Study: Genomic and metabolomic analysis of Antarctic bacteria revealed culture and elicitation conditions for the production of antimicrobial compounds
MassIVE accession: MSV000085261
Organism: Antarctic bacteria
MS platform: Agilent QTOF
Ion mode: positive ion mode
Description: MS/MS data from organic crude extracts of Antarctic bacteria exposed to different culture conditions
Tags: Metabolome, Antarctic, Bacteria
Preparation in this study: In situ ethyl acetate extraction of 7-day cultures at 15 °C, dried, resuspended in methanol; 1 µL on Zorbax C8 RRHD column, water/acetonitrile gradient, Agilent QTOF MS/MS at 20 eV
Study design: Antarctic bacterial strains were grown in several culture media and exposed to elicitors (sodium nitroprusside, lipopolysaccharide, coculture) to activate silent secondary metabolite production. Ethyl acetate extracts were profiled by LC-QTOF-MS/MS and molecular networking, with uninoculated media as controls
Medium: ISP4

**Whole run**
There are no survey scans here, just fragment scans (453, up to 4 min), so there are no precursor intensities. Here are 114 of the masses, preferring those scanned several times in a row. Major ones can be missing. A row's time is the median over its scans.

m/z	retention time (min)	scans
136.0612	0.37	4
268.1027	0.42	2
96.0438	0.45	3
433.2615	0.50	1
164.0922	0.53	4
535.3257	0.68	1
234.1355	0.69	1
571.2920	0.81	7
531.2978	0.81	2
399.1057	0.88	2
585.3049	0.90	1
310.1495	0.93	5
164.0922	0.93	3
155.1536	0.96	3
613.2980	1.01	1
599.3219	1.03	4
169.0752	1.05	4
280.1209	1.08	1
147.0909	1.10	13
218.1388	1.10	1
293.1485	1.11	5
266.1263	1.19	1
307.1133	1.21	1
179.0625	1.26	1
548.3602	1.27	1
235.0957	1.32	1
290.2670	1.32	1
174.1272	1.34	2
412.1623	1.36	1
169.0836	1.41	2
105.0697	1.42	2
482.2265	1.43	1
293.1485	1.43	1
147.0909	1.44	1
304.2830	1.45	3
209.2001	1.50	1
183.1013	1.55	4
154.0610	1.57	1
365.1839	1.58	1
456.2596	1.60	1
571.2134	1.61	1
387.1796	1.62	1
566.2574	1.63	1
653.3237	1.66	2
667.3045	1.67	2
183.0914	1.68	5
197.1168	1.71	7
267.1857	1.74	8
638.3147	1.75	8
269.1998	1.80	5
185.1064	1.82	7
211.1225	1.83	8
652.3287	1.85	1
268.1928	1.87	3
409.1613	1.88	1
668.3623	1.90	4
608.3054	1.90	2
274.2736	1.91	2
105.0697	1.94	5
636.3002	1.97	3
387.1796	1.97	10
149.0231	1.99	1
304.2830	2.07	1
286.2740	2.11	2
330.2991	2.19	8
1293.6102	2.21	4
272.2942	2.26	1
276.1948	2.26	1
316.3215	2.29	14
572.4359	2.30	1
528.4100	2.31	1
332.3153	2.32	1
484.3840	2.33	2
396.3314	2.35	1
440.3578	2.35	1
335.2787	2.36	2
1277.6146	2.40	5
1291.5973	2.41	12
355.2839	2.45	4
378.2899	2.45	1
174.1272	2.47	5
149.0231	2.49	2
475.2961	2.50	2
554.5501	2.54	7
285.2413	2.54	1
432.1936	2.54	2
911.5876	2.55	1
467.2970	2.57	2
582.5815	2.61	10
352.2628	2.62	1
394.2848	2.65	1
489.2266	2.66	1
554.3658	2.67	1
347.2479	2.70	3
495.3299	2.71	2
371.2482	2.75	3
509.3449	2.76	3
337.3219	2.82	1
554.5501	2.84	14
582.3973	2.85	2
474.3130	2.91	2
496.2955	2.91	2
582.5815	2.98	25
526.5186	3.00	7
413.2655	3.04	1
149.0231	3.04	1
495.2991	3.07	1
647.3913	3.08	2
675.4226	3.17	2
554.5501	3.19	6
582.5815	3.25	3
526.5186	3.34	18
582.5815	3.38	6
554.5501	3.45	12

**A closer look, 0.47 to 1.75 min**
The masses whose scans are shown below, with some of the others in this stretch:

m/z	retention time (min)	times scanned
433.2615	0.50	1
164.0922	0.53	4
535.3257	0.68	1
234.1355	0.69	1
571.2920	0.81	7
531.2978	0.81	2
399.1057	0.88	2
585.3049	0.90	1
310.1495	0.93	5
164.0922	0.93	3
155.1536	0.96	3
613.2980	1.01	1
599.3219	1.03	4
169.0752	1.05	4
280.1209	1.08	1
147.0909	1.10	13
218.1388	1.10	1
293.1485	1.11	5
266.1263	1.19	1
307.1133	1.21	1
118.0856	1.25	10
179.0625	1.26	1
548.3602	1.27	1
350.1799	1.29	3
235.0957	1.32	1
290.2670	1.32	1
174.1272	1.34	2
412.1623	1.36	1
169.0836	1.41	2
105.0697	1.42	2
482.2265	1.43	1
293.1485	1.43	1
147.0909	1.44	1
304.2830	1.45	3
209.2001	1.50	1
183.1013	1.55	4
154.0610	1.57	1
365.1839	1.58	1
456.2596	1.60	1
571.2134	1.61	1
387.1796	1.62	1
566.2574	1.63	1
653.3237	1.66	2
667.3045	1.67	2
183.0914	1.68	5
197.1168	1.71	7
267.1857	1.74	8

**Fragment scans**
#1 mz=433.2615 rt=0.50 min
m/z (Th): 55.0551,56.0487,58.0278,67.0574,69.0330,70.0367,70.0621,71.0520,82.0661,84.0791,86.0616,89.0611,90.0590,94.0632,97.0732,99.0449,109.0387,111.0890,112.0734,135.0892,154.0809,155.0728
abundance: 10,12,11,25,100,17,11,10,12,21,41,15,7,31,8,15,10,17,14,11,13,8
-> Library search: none. No formula scored well. By mass alone: 99.0449 C5H7O2+, 84.0791 C5H10N+, 82.0661 C5H8N+, 58.0278 C2H4NO+, 56.0487 C3H6N+, 55.0551 C4H7+.

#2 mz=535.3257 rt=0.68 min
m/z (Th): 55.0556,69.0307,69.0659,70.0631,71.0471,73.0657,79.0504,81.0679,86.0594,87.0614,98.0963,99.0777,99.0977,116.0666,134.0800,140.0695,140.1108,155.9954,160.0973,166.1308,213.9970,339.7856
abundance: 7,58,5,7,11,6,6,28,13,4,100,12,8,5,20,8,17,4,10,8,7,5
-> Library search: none. No formula scored well. By mass alone: 134.0800 C5H12NO3+, 98.0963 C6H12N+, 86.0594 C4H8NO+, 73.0657 C4H9O+, 55.0556 C4H7+.

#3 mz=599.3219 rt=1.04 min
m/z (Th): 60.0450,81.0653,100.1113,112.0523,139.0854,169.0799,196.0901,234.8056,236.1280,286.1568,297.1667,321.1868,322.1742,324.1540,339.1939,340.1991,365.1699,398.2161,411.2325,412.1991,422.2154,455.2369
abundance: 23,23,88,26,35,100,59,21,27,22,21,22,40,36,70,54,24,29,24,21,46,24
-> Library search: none. No formula scored well. By mass alone: 100.1113 C6H14N+, 60.0450 C2H6NO+.

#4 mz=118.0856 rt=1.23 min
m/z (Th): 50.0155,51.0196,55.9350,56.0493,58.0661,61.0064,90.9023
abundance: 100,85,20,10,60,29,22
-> Ion formula probably C5H12NO2+. Estimated probability 0.67.
Annotated peaks: 56.0493: C3H6N+; 58.0661: C3H8N+

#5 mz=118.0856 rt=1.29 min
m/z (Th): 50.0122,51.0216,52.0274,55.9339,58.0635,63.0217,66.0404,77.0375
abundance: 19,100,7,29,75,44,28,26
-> Ion formula C5H12NO2+; adduct and structure open. A better scan would help confirm this. Estimated probability 0.97.
Annotated peaks: 51.0216: C4H3+; 58.0635: C3H8N+

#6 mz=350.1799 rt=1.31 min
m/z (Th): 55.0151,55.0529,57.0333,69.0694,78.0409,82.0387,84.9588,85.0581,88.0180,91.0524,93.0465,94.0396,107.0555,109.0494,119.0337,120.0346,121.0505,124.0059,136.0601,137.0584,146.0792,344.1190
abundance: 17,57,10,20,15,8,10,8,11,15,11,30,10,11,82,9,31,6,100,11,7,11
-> Likely formula C16H23N5O4 ([M+H]+, ion C16H24N5O4+). Estimated probability 0.84.
Annotated peaks: 55.0529: C4H7+; 57.0333: C3H5O+; 69.0694: C5H9+; 82.0387: C3H4N3+; 91.0524: C7H7+; 94.0396: C4H4N3+; 137.0584: C8H9O2+

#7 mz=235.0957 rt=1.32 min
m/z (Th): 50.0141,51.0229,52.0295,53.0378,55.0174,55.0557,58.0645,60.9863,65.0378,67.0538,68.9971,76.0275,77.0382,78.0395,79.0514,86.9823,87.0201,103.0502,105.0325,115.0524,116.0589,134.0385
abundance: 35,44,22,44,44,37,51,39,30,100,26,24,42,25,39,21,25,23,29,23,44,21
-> Ion formula probably C13H15O4+. Estimated probability 0.89.
Annotated peaks: 51.0229: C4H3+; 53.0378: C4H5+; 55.0174: C3H3O+; 55.0557: C4H7+; 65.0378: C5H5+; 67.0538: C5H7+; 68.9971: C3HO2+; 77.0382: C6H5+; 105.0325: C7H5O+; 115.0524: C9H7+

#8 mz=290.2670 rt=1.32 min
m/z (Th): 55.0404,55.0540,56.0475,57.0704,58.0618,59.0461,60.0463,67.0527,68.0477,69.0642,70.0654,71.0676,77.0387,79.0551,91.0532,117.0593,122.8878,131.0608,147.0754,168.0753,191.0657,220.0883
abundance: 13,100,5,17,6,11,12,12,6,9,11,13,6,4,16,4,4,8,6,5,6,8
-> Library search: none. Tentative formulas, best first: C16H36NO3+, score 0.36. By mass alone: 77.0387 C6H5+, 70.0654 C4H8N+, 57.0704 C4H9+, 55.0540 C4H7+.

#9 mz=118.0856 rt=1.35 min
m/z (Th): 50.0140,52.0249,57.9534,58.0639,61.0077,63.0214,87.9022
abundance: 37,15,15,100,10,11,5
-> Ion formula probably C5H12NO2+. Estimated probability 0.52.
Annotated peaks: 58.0639: C3H8N+

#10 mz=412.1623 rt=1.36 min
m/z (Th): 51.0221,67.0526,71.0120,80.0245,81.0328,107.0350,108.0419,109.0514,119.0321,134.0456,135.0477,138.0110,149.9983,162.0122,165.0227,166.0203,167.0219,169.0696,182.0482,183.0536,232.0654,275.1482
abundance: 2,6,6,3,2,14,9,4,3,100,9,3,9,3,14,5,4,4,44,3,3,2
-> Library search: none. Tentative formulas, best first: C16H30NO9S+, score 0.12. By mass alone: 71.0120 C3H3O2+.

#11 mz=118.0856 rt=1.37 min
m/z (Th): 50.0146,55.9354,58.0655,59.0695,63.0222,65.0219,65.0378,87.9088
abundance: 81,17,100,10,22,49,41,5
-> Ion formula probably C5H12NO2+. Estimated probability 0.73. Likely class: Carboxylic acids and derivatives.
Annotated peaks: 58.0655: C3H8N+; 65.0378: C5H5+

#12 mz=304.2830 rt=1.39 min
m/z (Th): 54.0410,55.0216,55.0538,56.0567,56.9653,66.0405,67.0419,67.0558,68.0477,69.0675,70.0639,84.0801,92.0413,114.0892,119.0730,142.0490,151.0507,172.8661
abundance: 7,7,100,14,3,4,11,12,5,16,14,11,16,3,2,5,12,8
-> Ion formula probably C17H38NO3+. Estimated probability 0.70.
Annotated peaks: 55.0538: C4H7+; 70.0639: C4H8N+; 84.0801: C5H10N+

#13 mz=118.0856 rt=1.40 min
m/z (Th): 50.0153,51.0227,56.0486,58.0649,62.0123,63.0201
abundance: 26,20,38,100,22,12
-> Ion formula probably C5H12NO2+. Estimated probability 0.60.
Annotated peaks: 51.0227: C4H3+; 56.0486: C3H6N+; 58.0649: C3H8N+

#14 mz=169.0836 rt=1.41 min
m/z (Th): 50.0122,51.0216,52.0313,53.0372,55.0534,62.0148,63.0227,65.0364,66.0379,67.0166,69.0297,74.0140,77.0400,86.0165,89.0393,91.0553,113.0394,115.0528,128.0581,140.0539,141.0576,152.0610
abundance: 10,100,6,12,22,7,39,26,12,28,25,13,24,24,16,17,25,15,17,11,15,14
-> Likely formula C9H12O3 ([M+H]+, ion C9H13O3+). A better scan would help confirm this. Estimated probability 0.72.
Annotated peaks: 51.0216: C4H3+; 53.0372: C4H5+; 55.0534: C4H7+; 63.0227: C5H3+; 67.0166: C4H3O+; 89.0393: C7H5+; 91.0553: C7H7+; 115.0528: C9H7+

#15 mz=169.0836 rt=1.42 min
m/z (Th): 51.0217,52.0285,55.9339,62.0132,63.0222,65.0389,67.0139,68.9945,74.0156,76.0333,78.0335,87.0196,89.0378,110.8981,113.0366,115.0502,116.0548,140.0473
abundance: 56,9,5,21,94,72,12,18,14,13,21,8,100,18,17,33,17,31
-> Likely formula C9H12O3 ([M+H]+, ion C9H13O3+). A better scan would help confirm this. Estimated probability 0.73.
Annotated peaks: 51.0217: C4H3+; 63.0222: C5H3+; 65.0389: C5H5+; 89.0378: C7H5+

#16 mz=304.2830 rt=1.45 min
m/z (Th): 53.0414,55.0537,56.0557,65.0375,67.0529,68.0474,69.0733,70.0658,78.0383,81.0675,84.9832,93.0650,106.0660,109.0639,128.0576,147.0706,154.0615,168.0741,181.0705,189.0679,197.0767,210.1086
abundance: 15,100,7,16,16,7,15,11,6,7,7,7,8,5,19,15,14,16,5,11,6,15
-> Ion formula probably C17H38NO3+. A better scan would help confirm this. Estimated probability 0.71.
Candidates for C17H34O3 [M+NH4]+, with the chance of each: methyl 9-hydroxyhexadecanoate, CCCCCCCC(O)CCCCCCCC(=O)OC 0.03; 8-hydroxyheptadecanoic acid, CCCCCCCCCC(O)CCCCCCC(=O)O 0.03; 12-hydroxyheptadecanoic acid, CCCCCC(O)CCCCCCCCCCC(=O)O 0.03; methyl 11-hydroxyhexadecanoate, CCCCCC(O)CCCCCCCCCC(=O)OC 0.03; not listed 0.88
Annotated peaks: 55.0537: C4H7+; 65.0375: C5H5+; 67.0529: C5H7+; 70.0658: C4H8N+; 109.0639: C7H9O+

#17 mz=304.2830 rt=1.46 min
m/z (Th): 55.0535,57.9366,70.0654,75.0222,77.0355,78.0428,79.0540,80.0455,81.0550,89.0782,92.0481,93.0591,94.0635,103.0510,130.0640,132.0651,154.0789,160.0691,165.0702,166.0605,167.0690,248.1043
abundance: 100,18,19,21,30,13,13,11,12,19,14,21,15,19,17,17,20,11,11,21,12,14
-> Ion formula probably C17H38NO3+. A better scan would help confirm this.

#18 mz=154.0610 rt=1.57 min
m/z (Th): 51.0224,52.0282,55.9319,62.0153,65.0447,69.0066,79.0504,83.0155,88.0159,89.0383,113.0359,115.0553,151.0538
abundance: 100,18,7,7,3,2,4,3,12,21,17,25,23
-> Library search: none. Tentative formulas, best first: C6H8N3O2+, score 0.14.

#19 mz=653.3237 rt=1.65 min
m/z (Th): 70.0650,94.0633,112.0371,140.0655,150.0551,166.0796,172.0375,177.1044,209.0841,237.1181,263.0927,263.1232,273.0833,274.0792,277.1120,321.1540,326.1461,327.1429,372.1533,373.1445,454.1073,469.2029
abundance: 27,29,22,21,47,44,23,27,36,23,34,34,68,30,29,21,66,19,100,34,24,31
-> [M+Na]+ of C31H46N6O8; a weak lead is Cc1ccc(C(=O)NC2C(=O)NC(C(C)C)C(=O)N3CCCC3C(=O)N(C)CC(=O)N(C)C(C(C)C)C(=O)OC2C)c(N)c1O or something close to it. A better scan would help confirm this. Estimated probability 0.63.
Annotated peaks: 70.0650: C4H8N+; 112.0371: C3H7NNaO2+; 150.0551: C8H8NO2+

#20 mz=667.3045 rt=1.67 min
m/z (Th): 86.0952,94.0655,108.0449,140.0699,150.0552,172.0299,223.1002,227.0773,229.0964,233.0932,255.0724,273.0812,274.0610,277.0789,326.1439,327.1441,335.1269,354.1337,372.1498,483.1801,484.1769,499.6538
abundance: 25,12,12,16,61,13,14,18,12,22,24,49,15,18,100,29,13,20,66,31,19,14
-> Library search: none. No formula scored well. By mass alone: 94.0655 C6H8N+, 86.0952 C5H12N+.

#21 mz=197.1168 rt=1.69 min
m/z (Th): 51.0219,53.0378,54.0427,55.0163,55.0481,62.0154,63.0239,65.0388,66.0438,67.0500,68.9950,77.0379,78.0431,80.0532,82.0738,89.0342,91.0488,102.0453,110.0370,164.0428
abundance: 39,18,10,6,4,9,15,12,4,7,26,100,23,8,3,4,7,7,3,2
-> Likely formula C11H16O3 ([M+H]+, ion C11H17O3+). Estimated probability 0.80.
Annotated peaks: 51.0219: C4H3+; 53.0378: C4H5+; 55.0163: C3H3O+; 63.0239: C5H3+; 65.0388: C5H5+; 77.0379: C6H5+

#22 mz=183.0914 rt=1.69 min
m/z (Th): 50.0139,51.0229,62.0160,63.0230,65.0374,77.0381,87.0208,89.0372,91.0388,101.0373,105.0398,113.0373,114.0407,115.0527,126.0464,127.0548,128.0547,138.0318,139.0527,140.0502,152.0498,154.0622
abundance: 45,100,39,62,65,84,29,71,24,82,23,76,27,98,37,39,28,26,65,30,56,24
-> Ion formula C12H11N2+; adduct and structure open. A better scan would help confirm this. Estimated probability 0.98.
Annotated peaks: 51.0229: C4H3+; 63.0230: C5H3+; 65.0374: C5H5+; 77.0381: C6H5+; 89.0372: C7H5+; 101.0373: C8H5+; 113.0373: C9H5+; 115.0527: C9H7+; 127.0548: C10H7+; 139.0527: C11H7+; 140.0502: C10H6N+; 152.0498: C11H6N+

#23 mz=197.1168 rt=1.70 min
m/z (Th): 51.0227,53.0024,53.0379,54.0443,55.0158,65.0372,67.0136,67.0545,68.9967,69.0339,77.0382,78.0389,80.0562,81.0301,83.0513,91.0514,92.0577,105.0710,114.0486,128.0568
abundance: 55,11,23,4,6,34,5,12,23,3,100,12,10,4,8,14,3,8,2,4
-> Likely formula C11H16O3 ([M+H]+, ion C11H17O3+). Estimated probability 0.81.
Annotated peaks: 51.0227: C4H3+; 53.0024: C3HO+; 53.0379: C4H5+; 65.0372: C5H5+; 67.0545: C5H7+; 68.9967: C3HO2+; 77.0382: C6H5+; 105.0710: C8H9+

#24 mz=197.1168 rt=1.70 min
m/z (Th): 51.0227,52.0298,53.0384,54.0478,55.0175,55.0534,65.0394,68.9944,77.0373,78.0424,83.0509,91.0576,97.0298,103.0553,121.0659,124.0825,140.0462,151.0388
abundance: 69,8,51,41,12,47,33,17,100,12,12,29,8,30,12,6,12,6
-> Likely formula C11H16O3 ([M+H]+, ion C11H17O3+). Estimated probability 0.79.
Annotated peaks: 51.0227: C4H3+; 53.0384: C4H5+; 55.0175: C3H3O+; 55.0534: C4H7+; 65.0394: C5H5+; 77.0373: C6H5+; 103.0553: C8H7+; 121.0659: C8H9O+

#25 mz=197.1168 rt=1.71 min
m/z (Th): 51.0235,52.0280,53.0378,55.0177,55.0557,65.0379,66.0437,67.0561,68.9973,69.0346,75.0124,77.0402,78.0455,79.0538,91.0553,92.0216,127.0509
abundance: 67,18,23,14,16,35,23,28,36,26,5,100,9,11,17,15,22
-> Likely formula C11H16O3 ([M+H]+, ion C11H17O3+). Estimated probability 0.81.
Annotated peaks: 51.0235: C4H3+; 53.0378: C4H5+; 55.0177: C3H3O+; 55.0557: C4H7+; 65.0379: C5H5+; 68.9973: C3HO2+; 69.0346: C4H5O+; 79.0538: C6H7+; 91.0553: C7H7+

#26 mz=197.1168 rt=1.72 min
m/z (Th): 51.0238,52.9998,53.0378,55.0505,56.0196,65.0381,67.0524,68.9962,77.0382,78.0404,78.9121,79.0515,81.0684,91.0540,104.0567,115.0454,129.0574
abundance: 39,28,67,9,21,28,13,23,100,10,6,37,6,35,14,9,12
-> Likely formula C11H16O3 ([M+H]+, ion C11H17O3+). Estimated probability 0.80.
Annotated peaks: 51.0238: C4H3+; 53.0378: C4H5+; 65.0381: C5H5+; 67.0524: C5H7+; 68.9962: C3HO2+; 77.0382: C6H5+; 81.0684: C6H9+; 91.0540: C7H7+

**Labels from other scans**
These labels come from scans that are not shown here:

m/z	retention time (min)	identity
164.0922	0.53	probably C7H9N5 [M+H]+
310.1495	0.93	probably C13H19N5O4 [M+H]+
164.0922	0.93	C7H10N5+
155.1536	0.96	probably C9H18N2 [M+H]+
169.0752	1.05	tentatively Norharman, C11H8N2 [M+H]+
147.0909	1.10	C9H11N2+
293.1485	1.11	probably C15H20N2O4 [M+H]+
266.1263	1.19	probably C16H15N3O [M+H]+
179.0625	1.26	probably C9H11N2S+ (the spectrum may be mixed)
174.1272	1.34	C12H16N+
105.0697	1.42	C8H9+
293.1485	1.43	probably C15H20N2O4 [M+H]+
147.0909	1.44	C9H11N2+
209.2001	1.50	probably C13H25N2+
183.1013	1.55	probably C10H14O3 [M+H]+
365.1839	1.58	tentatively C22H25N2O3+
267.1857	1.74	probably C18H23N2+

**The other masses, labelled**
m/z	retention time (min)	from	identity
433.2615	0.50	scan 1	not assigned
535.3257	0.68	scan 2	not assigned
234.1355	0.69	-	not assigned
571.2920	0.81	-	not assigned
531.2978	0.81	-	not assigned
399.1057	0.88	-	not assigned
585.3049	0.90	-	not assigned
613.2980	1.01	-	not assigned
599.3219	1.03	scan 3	not assigned
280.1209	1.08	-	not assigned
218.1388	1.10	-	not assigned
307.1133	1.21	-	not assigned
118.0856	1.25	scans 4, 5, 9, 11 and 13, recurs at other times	tentatively C5H12NO2+ (perhaps background, or a peak's tail)
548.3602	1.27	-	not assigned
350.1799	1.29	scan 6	probably C16H23N5O4 [M+H]+
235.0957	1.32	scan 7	tentatively C13H15O4+
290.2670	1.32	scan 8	not assigned
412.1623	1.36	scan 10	not assigned
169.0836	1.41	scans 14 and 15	probably C9H12O3 [M+H]+
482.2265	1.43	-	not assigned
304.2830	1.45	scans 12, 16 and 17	tentatively C17H38NO3+
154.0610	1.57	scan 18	not assigned
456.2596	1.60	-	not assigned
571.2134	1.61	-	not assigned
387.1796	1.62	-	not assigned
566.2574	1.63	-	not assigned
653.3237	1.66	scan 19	tentatively Cc1ccc(C(=O)NC2C(=O)NC(C(C)C)C(=O)N3CCCC3C(=O)N(C)CC(=O)N(C)C(C(C)C)C(=O)OC2C)c(N)c1O or an isomer, C31H46N6O8 [M+Na]+
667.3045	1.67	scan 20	not assigned
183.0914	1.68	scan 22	probably C12H11N2+
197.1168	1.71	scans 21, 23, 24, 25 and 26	probably C11H16O3 [M+H]+